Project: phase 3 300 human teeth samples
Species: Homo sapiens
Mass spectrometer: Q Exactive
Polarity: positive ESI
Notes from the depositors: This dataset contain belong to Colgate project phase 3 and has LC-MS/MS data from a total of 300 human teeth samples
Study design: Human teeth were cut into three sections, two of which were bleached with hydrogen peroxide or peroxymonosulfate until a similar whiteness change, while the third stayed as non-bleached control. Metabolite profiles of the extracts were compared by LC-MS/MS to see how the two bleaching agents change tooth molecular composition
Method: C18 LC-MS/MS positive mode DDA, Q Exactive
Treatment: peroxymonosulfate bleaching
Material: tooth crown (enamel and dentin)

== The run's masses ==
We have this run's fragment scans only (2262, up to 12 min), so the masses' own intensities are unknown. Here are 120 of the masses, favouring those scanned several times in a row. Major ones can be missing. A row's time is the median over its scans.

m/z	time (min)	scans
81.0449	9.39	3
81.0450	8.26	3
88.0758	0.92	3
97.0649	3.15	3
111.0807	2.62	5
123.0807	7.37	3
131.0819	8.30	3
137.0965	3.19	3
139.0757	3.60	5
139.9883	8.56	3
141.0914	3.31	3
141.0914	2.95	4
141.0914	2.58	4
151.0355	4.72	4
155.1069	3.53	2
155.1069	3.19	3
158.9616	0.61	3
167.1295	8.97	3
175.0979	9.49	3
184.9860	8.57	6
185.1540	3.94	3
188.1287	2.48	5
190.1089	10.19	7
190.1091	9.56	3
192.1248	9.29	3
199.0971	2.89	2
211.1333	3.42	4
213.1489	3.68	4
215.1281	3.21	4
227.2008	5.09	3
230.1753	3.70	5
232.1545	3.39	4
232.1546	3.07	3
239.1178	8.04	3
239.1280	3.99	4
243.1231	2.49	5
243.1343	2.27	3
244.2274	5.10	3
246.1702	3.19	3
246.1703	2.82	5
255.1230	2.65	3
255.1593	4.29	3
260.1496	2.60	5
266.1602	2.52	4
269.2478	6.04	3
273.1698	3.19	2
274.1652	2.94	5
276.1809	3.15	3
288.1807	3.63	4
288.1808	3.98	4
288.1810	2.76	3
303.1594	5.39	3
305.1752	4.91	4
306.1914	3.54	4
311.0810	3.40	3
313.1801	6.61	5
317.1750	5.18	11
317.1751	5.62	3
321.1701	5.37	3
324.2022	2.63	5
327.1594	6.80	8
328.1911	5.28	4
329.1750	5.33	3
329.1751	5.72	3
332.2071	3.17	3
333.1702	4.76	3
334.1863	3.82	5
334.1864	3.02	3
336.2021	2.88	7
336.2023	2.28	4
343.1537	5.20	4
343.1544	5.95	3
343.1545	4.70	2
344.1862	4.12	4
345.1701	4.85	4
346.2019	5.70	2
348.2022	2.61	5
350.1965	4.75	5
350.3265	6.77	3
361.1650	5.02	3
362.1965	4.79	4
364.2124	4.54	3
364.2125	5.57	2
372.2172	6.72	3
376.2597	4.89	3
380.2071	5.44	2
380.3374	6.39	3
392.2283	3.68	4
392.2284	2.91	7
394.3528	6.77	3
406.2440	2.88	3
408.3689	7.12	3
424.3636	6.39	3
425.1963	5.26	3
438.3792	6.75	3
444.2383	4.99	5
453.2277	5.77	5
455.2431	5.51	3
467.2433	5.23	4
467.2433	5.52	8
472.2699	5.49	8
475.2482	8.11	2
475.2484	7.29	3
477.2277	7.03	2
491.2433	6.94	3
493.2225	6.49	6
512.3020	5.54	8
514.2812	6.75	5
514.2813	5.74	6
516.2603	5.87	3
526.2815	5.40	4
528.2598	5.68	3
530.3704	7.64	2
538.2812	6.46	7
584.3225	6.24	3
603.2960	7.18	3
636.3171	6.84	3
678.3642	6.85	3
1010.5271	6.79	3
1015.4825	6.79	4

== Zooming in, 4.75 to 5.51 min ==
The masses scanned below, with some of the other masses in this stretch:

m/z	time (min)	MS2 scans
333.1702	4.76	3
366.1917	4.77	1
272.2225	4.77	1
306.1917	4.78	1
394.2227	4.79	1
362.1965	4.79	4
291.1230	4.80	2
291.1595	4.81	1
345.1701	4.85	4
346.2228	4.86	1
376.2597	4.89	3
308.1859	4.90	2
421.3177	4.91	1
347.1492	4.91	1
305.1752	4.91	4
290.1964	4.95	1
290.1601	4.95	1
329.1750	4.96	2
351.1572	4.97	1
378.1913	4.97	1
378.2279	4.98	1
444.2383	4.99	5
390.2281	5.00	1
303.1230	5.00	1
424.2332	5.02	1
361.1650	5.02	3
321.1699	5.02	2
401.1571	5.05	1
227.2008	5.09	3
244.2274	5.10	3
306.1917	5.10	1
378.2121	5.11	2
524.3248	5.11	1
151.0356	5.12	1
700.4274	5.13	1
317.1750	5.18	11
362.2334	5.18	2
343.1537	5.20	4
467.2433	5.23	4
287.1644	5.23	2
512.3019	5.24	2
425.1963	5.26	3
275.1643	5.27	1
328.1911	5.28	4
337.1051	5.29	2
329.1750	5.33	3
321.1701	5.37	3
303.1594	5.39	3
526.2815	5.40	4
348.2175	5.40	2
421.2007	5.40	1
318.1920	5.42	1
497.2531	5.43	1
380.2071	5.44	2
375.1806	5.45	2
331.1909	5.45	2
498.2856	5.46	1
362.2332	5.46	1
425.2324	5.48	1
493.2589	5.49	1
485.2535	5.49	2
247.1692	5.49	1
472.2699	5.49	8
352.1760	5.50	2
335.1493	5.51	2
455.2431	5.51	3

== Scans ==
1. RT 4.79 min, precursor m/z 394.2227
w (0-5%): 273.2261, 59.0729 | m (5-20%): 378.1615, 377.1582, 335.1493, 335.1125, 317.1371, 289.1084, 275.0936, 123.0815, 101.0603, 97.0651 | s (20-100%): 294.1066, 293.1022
Likely formula C21H28O6 ([M+NH4]+, ion C21H32NO6+). Confidence 0.74.
Structure candidates for C21H28O6 [M+NH4]+, most likely first: CC(C)OC(=O)C1C(=O)CC(C)(O)C(C(=O)OC(C)C)C1c1ccccc1 (6%); CC(C)OC(=O)C1(C(=O)OC(C)C)CC2(COC(c3ccccc3)OC2)C1 (4%); something else (90%)
Assigned peaks: 97.0651 C6H9O+; 101.0603 C5H9O2+; 293.1022 C15H17O6+; 335.1493 C18H23O6+ (loss of C3H9N)

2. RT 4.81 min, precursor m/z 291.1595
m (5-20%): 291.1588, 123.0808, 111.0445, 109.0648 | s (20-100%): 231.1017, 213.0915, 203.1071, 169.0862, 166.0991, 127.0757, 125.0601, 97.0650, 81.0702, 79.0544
Likely formula C17H22O4 ([M+H]+, ion C17H23O4+). Confidence 0.90.
Assigned peaks: 79.0544 C6H7+; 81.0702 C6H9+; 97.0650 C6H9O+; 109.0648 C7H9O+; 111.0445 C6H7O2+; 125.0601 C7H9O2+; 127.0757 C7H11O2+; 166.0991 C10H14O2+•; 169.0862 C9H13O3+; 203.1071 C13H15O2+ (loss of C4H8O2); 213.0915 C14H13O2+; 231.1017 C14H15O3+ (loss of C3H8O); 291.1588 C17H23O4+ (precursor)

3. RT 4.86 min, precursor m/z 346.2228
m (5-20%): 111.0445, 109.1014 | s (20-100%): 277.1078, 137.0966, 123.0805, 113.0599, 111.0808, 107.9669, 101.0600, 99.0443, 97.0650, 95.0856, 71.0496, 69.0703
Likely formula C17H28O6 ([M+NH4]+, ion C17H32NO6+). Confidence 0.84.
Assigned peaks: 69.0703 C5H9+; 71.0496 C4H7O+; 95.0856 C7H11+; 97.0650 C6H9O+; 99.0443 C5H7O2+; 101.0600 C5H9O2+; 109.1014 C8H13+; 111.0445 C6H7O2+; 111.0808 C7H11O+; 113.0599 C6H9O2+; 137.0966 C9H13O+

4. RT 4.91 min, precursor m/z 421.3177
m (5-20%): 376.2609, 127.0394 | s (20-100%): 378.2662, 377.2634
Neutral losses: C2H7N to 376.2609. By mass alone: 127.0394 C6H7O3+.

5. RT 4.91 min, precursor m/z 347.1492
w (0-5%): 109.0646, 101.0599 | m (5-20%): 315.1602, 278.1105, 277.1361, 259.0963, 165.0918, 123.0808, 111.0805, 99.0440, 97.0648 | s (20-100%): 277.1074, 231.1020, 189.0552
[M+H]+ of C19H22O6; a weak lead is Atripliciolide isobutyrate, 4, 15-iso, C=C1CC2OC(=O)C(=C)C2C(OC(=O)C(C)C)CC2(C)OC1=CC2=O or something close to it. Confidence 0.57.
Assigned peaks: 97.0648 C6H9O+; 99.0440 C5H7O2+; 101.0599 C5H9O2+; 109.0646 C7H9O+; 111.0805 C7H11O+; 165.0918 C10H13O2+; 189.0552 C11H9O3+; 231.1020 C14H15O3+; 259.0963 C15H15O4+ (loss of C4H8O2); 277.1074 C15H17O5+ (loss of C4H6O)

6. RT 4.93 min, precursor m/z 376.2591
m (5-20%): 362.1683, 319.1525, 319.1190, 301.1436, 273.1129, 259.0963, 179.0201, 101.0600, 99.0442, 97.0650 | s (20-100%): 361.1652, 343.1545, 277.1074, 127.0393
Composition C21H34N3O3+; not identified further. A better scan would help confirm this. Some main peaks are unassigned, so the spectrum may be mixed.

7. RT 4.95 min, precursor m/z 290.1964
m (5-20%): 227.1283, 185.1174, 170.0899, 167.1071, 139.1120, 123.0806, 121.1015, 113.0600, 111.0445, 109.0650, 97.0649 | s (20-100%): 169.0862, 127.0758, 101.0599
Likely formula C14H24O5 ([M+NH4]+, ion C14H28NO5+). Confidence 0.90.
Assigned peaks: 97.0649 C6H9O+; 101.0599 C5H9O2+; 109.0650 C7H9O+; 111.0445 C6H7O2+; 113.0600 C6H9O2+; 121.1015 C9H13+; 127.0758 C7H11O2+; 139.1120 C9H15O+; 185.1174 C10H17O3+; 227.1283 C12H19O4+

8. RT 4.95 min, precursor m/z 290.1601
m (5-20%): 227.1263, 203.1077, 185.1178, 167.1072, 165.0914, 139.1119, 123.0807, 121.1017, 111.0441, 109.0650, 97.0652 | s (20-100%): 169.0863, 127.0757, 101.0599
Likely formula C13H20O6 ([M+NH4]+, ion C13H24NO6+). Confidence 0.89.
Structure candidates for C13H20O6 [M+NH4]+, most likely first: 6,8-dioxotridecanedioic acid, O=C(O)CCCCC(=O)CC(=O)CCCCC(=O)O (5%); CCC1CC(=O)OC(C)CC(=O)OC(C)CC(=O)O1 (3%); CC(C)(CC(=O)CC(=O)CC(C)(C)C(=O)O)C(=O)O (in silico) (3%); something else (89%)
Assigned peaks: 97.0652 C6H9O+; 101.0599 C5H9O2+; 109.0650 C7H9O+; 111.0441 C6H7O2+; 121.1017 C9H13+; 127.0757 C7H11O2+; 139.1119 C9H15O+; 165.0914 C10H13O2+; 167.1072 C10H15O2+; 169.0863 C9H13O3+; 185.1178 C10H17O3+

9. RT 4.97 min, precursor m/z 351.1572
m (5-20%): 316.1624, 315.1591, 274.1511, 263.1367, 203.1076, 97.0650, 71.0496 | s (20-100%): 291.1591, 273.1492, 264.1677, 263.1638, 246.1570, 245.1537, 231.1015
Likely formula C20H24O4 ([M+Na]+, ion C20H24NaO4+). This ion alone may not settle the call. Confidence 0.91.
Assigned peaks: 71.0496 C4H7O+; 97.0650 C6H9O+; 203.1076 C13H15O2+; 231.1015 C14H15O3+; 245.1537 C16H21O2+; 273.1492 C17H21O3+ (loss of C3H3NaO); 291.1591 C17H23O4+ (loss of C3HNa); 315.1591 C19H23O4+ (loss of CHNa)

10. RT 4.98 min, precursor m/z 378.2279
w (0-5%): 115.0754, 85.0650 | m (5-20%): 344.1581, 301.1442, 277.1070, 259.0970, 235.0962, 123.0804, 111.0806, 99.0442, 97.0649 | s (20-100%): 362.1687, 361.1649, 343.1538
Composition C21H32NO5+; not identified further. A better scan would help confirm this. Some main peaks are unassigned, so the spectrum may be mixed.

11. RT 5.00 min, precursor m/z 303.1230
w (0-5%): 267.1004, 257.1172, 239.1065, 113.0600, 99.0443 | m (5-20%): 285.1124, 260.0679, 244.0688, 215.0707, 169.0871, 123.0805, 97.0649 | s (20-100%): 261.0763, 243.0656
Composition C17H19O5+; not identified further. Confidence 1.00.
Assigned peaks: 97.0649 C6H9O+; 99.0443 C5H7O2+; 169.0871 C9H13O3+; 215.0707 C13H11O3+ (loss of C4H8O2); 239.1065 C16H15O2+ (loss of CH2O2 + H2O); 243.0656 C14H11O4+ (loss of C3H8O); 261.0763 C14H13O5+ (loss of C3H6); 285.1124 C17H17O4+ (loss of H2O)

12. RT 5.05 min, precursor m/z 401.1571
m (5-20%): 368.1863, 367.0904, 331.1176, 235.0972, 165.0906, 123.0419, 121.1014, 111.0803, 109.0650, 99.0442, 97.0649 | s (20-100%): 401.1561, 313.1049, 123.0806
Tentative composition C20H26NaO7+. This ion alone may not settle the call. Confidence 0.69.
Assigned peaks: 97.0649 C6H9O+; 99.0442 C5H7O2+; 109.0650 C7H9O+; 111.0803 C7H11O+; 121.1014 C9H13+; 123.0419 C5H8NaO2+; 165.0906 C10H13O2+; 235.0972 C13H15O4+; 313.1049 C16H18NaO5+ (loss of C4H8O2); 331.1176 C18H19O6+; 401.1561 C20H26NaO7+ (precursor)

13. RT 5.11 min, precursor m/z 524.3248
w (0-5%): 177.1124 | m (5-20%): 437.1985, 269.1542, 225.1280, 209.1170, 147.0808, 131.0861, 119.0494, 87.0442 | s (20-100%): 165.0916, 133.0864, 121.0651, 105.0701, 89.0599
Tentative composition C28H46NO8+. Confidence 0.57.
Assigned peaks: 87.0442 C4H7O2+; 105.0701 C8H9+; 119.0494 C8H7O+; 121.0651 C8H9O+; 131.0861 C10H11+; 147.0808 C10H11O+; 165.0916 C10H13O2+; 209.1170 C12H17O3+; 225.1280 C16H17O+; 269.1542 C18H21O2+

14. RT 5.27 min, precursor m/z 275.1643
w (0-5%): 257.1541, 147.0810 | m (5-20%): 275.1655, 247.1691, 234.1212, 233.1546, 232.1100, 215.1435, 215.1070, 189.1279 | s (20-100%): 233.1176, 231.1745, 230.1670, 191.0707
Composition C17H23O3+; not identified further. Confidence 0.93.
Assigned peaks: 147.0810 C10H11O+; 189.1279 C13H17O+ (loss of C4H6O2); 191.0707 C11H11O3+ (loss of C6H12); 215.1070 C14H15O2+ (loss of C3H8O); 215.1435 C15H19O+ (loss of C2H4O2); 230.1670 C16H22O+•; 231.1745 C16H23O+ (loss of CO2); 233.1176 C14H17O3+ (loss of C3H6); 233.1546 C15H21O2+ (loss of C2H2O); 247.1691 C16H23O2+ (loss of CO); 257.1541 C17H21O2+ (loss of H2O); 275.1655 C17H23O3+ (precursor)

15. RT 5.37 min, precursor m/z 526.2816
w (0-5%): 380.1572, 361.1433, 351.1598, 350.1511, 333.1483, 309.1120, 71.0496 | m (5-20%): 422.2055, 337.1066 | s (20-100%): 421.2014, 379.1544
Tentative composition C30H40NO7+. This ion alone may not settle the call. Confidence 0.57.
Assigned peaks: 379.1544 C23H23O5+; 421.2014 C26H29O5+

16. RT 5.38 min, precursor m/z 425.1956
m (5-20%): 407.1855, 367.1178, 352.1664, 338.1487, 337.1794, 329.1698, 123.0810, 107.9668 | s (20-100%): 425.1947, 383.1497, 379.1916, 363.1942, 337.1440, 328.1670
Ranked ion formulas (unconfirmed): C17H33N2O8S+, score 0.14. Neutral losses: H2O to 407.1855, C3H6 to 383.1497, CH2O2 to 379.1916.

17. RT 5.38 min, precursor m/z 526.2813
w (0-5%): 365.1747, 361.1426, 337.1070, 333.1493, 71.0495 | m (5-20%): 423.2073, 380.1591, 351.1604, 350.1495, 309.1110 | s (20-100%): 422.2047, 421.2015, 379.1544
Tentative composition C30H40NO7+. This ion alone may not settle the call. Confidence 0.81.
Assigned peaks: 71.0495 C4H7O+; 337.1070 C20H17O5+; 351.1604 C22H23O4+; 379.1544 C23H23O5+; 421.2015 C26H29O5+

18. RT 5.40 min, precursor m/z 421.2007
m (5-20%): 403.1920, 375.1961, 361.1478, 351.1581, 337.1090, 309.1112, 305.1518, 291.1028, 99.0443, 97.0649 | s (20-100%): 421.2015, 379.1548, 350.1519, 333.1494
Neutral losses: C3H6 to 379.1548, CH2O2 to 375.1961. By mass alone: 99.0443 C5H7O2+, 97.0649 C6H9O+.

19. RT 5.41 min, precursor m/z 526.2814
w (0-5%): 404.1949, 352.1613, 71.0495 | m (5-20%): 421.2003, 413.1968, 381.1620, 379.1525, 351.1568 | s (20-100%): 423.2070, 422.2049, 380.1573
Tentative composition C30H40NO7+. This ion alone may not settle the call.

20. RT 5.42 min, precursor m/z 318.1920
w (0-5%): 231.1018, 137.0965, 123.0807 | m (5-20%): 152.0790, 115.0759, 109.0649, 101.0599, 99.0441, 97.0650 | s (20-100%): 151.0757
Likely formula C15H24O6 ([M+NH4]+, ion C15H28NO6+). A better scan would help confirm this. Confidence 0.79.
Assigned peaks: 97.0650 C6H9O+; 99.0441 C5H7O2+; 101.0599 C5H9O2+; 109.0649 C7H9O+; 115.0759 C6H11O2+; 151.0757 C9H11O2+

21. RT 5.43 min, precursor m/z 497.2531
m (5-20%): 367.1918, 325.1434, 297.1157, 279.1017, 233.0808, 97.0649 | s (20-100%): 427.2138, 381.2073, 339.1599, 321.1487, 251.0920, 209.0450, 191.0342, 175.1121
Tentative composition C29H37O7+. Confidence 0.55.
Assigned peaks: 97.0649 C6H9O+; 175.1121 C12H15O+; 191.0342 C10H7O4+; 209.0450 C10H9O5+; 233.0808 C13H13O4+; 251.0920 C13H15O5+; 279.1017 C18H15O3+; 321.1487 C21H21O3+; 325.1434 C20H21O4+; 339.1599 C21H23O4+; 367.1918 C23H27O4+; 381.2073 C24H29O4+; 427.2138 C25H31O6+ (loss of C4H6O)

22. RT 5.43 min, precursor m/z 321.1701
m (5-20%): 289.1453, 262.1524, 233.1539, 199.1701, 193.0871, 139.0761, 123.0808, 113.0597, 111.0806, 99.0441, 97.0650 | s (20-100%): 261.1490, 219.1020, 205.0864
Likely formula C18H24O5 ([M+H]+, ion C18H25O5+). Confidence 0.88.
Assigned peaks: 97.0650 C6H9O+; 99.0441 C5H7O2+; 111.0806 C7H11O+; 113.0597 C6H9O2+; 139.0761 C8H11O2+; 193.0871 C11H13O3+; 205.0864 C12H13O3+; 219.1020 C13H15O3+; 233.1539 C15H21O2+ (loss of C3H4O3); 261.1490 C16H21O3+ (loss of C2H4O2)

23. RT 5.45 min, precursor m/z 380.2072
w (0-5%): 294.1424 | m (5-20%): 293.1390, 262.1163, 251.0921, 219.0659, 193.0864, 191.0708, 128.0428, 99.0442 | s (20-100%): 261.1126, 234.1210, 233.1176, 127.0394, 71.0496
Likely formula C20H26O6 ([M+NH4]+, ion C20H30NO6+). Confidence 0.77.
Assigned peaks: 71.0496 C4H7O+; 99.0442 C5H7O2+; 127.0394 C6H7O3+; 191.0708 C11H11O3+; 193.0864 C11H13O3+; 219.0659 C12H11O4+; 233.1176 C14H17O3+; 251.0921 C13H15O5+; 261.1126 C15H17O4+; 293.1390 C16H21O5+ (loss of C4H9NO)

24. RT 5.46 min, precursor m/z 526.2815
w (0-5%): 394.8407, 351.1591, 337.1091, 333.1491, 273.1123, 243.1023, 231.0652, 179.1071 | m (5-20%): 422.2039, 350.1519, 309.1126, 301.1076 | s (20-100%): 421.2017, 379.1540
Tentative composition C30H40NO7+. This ion alone may not settle the call. Confidence 0.72.
Assigned peaks: 231.0652 C13H11O4+; 273.1123 C16H17O4+; 301.1076 C17H17O5+; 309.1126 C19H17O4+; 351.1591 C22H23O4+; 379.1540 C23H23O5+; 421.2017 C26H29O5+

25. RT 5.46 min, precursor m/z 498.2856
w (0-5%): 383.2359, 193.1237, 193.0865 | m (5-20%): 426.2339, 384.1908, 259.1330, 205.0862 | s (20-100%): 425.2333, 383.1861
Tentative composition C29H40NO6+. Confidence 0.62.
Assigned peaks: 193.0865 C11H13O3+; 193.1237 C12H17O2+; 205.0862 C12H13O3+; 259.1330 C16H19O3+; 383.1861 C23H27O5+; 425.2333 C26H33O5+ (loss of C3H7NO)

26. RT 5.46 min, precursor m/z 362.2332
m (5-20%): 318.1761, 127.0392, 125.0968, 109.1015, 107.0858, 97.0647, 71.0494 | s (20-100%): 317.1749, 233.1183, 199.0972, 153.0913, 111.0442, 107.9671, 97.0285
Tentative composition C21H32NO4+. This ion alone may not settle the call. Confidence 0.69.
Assigned peaks: 71.0494 C4H7O+; 97.0285 C5H5O2+; 97.0647 C6H9O+; 107.0858 C8H11+; 109.1015 C8H13+; 111.0442 C6H7O2+; 125.0968 C8H13O+; 127.0392 C6H7O3+; 153.0913 C9H13O2+; 199.0972 C10H15O4+; 233.1183 C14H17O3+; 317.1749 C19H25O4+ (loss of C2H7N)

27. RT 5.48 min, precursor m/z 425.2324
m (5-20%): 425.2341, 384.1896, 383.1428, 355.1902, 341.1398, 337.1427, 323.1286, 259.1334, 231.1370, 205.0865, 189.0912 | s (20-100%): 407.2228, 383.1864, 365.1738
Tentative composition C26H33O5+. Confidence 0.84.
Assigned peaks: 189.0912 C12H13O2+; 205.0865 C12H13O3+; 259.1334 C16H19O3+; 323.1286 C20H19O4+; 341.1398 C20H21O5+ (loss of C6H12); 383.1864 C23H27O5+ (loss of C3H6); 407.2228 C26H31O4+ (loss of H2O); 425.2341 C26H33O5+ (precursor)

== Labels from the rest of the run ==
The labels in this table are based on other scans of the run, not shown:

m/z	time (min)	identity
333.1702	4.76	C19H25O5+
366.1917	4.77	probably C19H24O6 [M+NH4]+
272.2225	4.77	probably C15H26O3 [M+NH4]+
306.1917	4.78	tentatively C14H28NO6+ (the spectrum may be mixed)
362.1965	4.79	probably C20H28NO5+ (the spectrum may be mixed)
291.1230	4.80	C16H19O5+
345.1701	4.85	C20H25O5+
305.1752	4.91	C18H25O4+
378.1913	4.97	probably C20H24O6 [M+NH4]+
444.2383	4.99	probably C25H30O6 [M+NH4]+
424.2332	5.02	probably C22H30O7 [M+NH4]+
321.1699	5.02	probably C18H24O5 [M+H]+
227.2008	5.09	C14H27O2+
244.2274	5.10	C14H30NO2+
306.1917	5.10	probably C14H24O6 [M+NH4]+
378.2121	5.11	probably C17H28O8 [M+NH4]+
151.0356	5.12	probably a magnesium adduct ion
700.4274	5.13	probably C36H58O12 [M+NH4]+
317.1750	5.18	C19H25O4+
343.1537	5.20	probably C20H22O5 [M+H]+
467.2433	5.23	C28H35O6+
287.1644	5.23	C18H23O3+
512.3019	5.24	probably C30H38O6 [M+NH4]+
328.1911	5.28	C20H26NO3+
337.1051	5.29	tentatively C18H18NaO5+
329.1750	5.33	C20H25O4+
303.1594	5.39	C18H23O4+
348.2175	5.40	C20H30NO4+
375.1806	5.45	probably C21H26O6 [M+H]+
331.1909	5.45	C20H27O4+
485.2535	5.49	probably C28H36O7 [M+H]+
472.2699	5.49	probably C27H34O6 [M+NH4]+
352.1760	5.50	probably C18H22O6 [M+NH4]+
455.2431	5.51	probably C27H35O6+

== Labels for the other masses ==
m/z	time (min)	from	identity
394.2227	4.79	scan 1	probably C21H28O6 [M+NH4]+
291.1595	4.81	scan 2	probably C17H22O4 [M+H]+
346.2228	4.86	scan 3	probably C17H28O6 [M+NH4]+
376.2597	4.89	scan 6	probably C21H34N3O3+ (the spectrum may be mixed)
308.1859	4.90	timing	probably [M+NH4]+ of the molecule that gives 291.1595 (C17H22O4)
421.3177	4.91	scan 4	no label
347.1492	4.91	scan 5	tentatively Atripliciolide isobutyrate, 4, 15-iso or an isomer, C19H22O6 [M+H]+
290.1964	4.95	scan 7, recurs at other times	probably C14H24O5 [M+NH4]+ (perhaps background, or a peak's tail)
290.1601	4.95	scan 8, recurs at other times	probably C13H20O6 [M+NH4]+ (perhaps background, or a peak's tail)
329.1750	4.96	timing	probably [M+H]+ of the molecule that gives 351.1572 (C20H24O4)
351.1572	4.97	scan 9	probably C20H24O4 [M+Na]+
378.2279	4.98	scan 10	probably C21H32NO5+ (the spectrum may be mixed)
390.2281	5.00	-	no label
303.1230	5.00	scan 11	C17H19O5+
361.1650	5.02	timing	probably [M+H]+ of the molecule that gives 378.1913 (C20H24O6)
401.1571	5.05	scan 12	tentatively C20H26NaO7+
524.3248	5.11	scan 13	tentatively C28H46NO8+
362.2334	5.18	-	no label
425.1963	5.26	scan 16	no label
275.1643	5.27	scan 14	C17H23O3+
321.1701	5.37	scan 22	probably C18H24O5 [M+H]+
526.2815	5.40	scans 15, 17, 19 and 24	tentatively C30H40NO7+
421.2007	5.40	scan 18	no label
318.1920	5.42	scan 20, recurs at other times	probably C15H24O6 [M+NH4]+ (perhaps background, or a peak's tail)
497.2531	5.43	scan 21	tentatively C29H37O7+
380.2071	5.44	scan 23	probably C20H26O6 [M+NH4]+
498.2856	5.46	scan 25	tentatively C29H40NO6+
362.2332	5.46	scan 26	tentatively C21H32NO4+
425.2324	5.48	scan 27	tentatively C26H33O5+
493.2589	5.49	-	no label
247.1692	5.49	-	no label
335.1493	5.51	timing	probably [M+H]+ of the molecule that gives 352.1760 (C18H22O6)

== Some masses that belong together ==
- At 4.81 min, 2 masses probably come from one molecule, C17H22O4: 291.1595 [M+H]+ and 308.1859 [M+NH4]+.
- At 4.97 min, 2 masses probably come from one molecule, C20H24O4: 351.1572 [M+Na]+ and 329.1750 [M+H]+.
- At 4.97 min, 2 masses probably come from one molecule, C20H24O6: 378.1913 [M+NH4]+ and 361.1650 [M+H]+.
- At 5.50 min, 2 masses probably come from one molecule, C18H22O6: 352.1760 [M+NH4]+ and 335.1493 [M+H]+.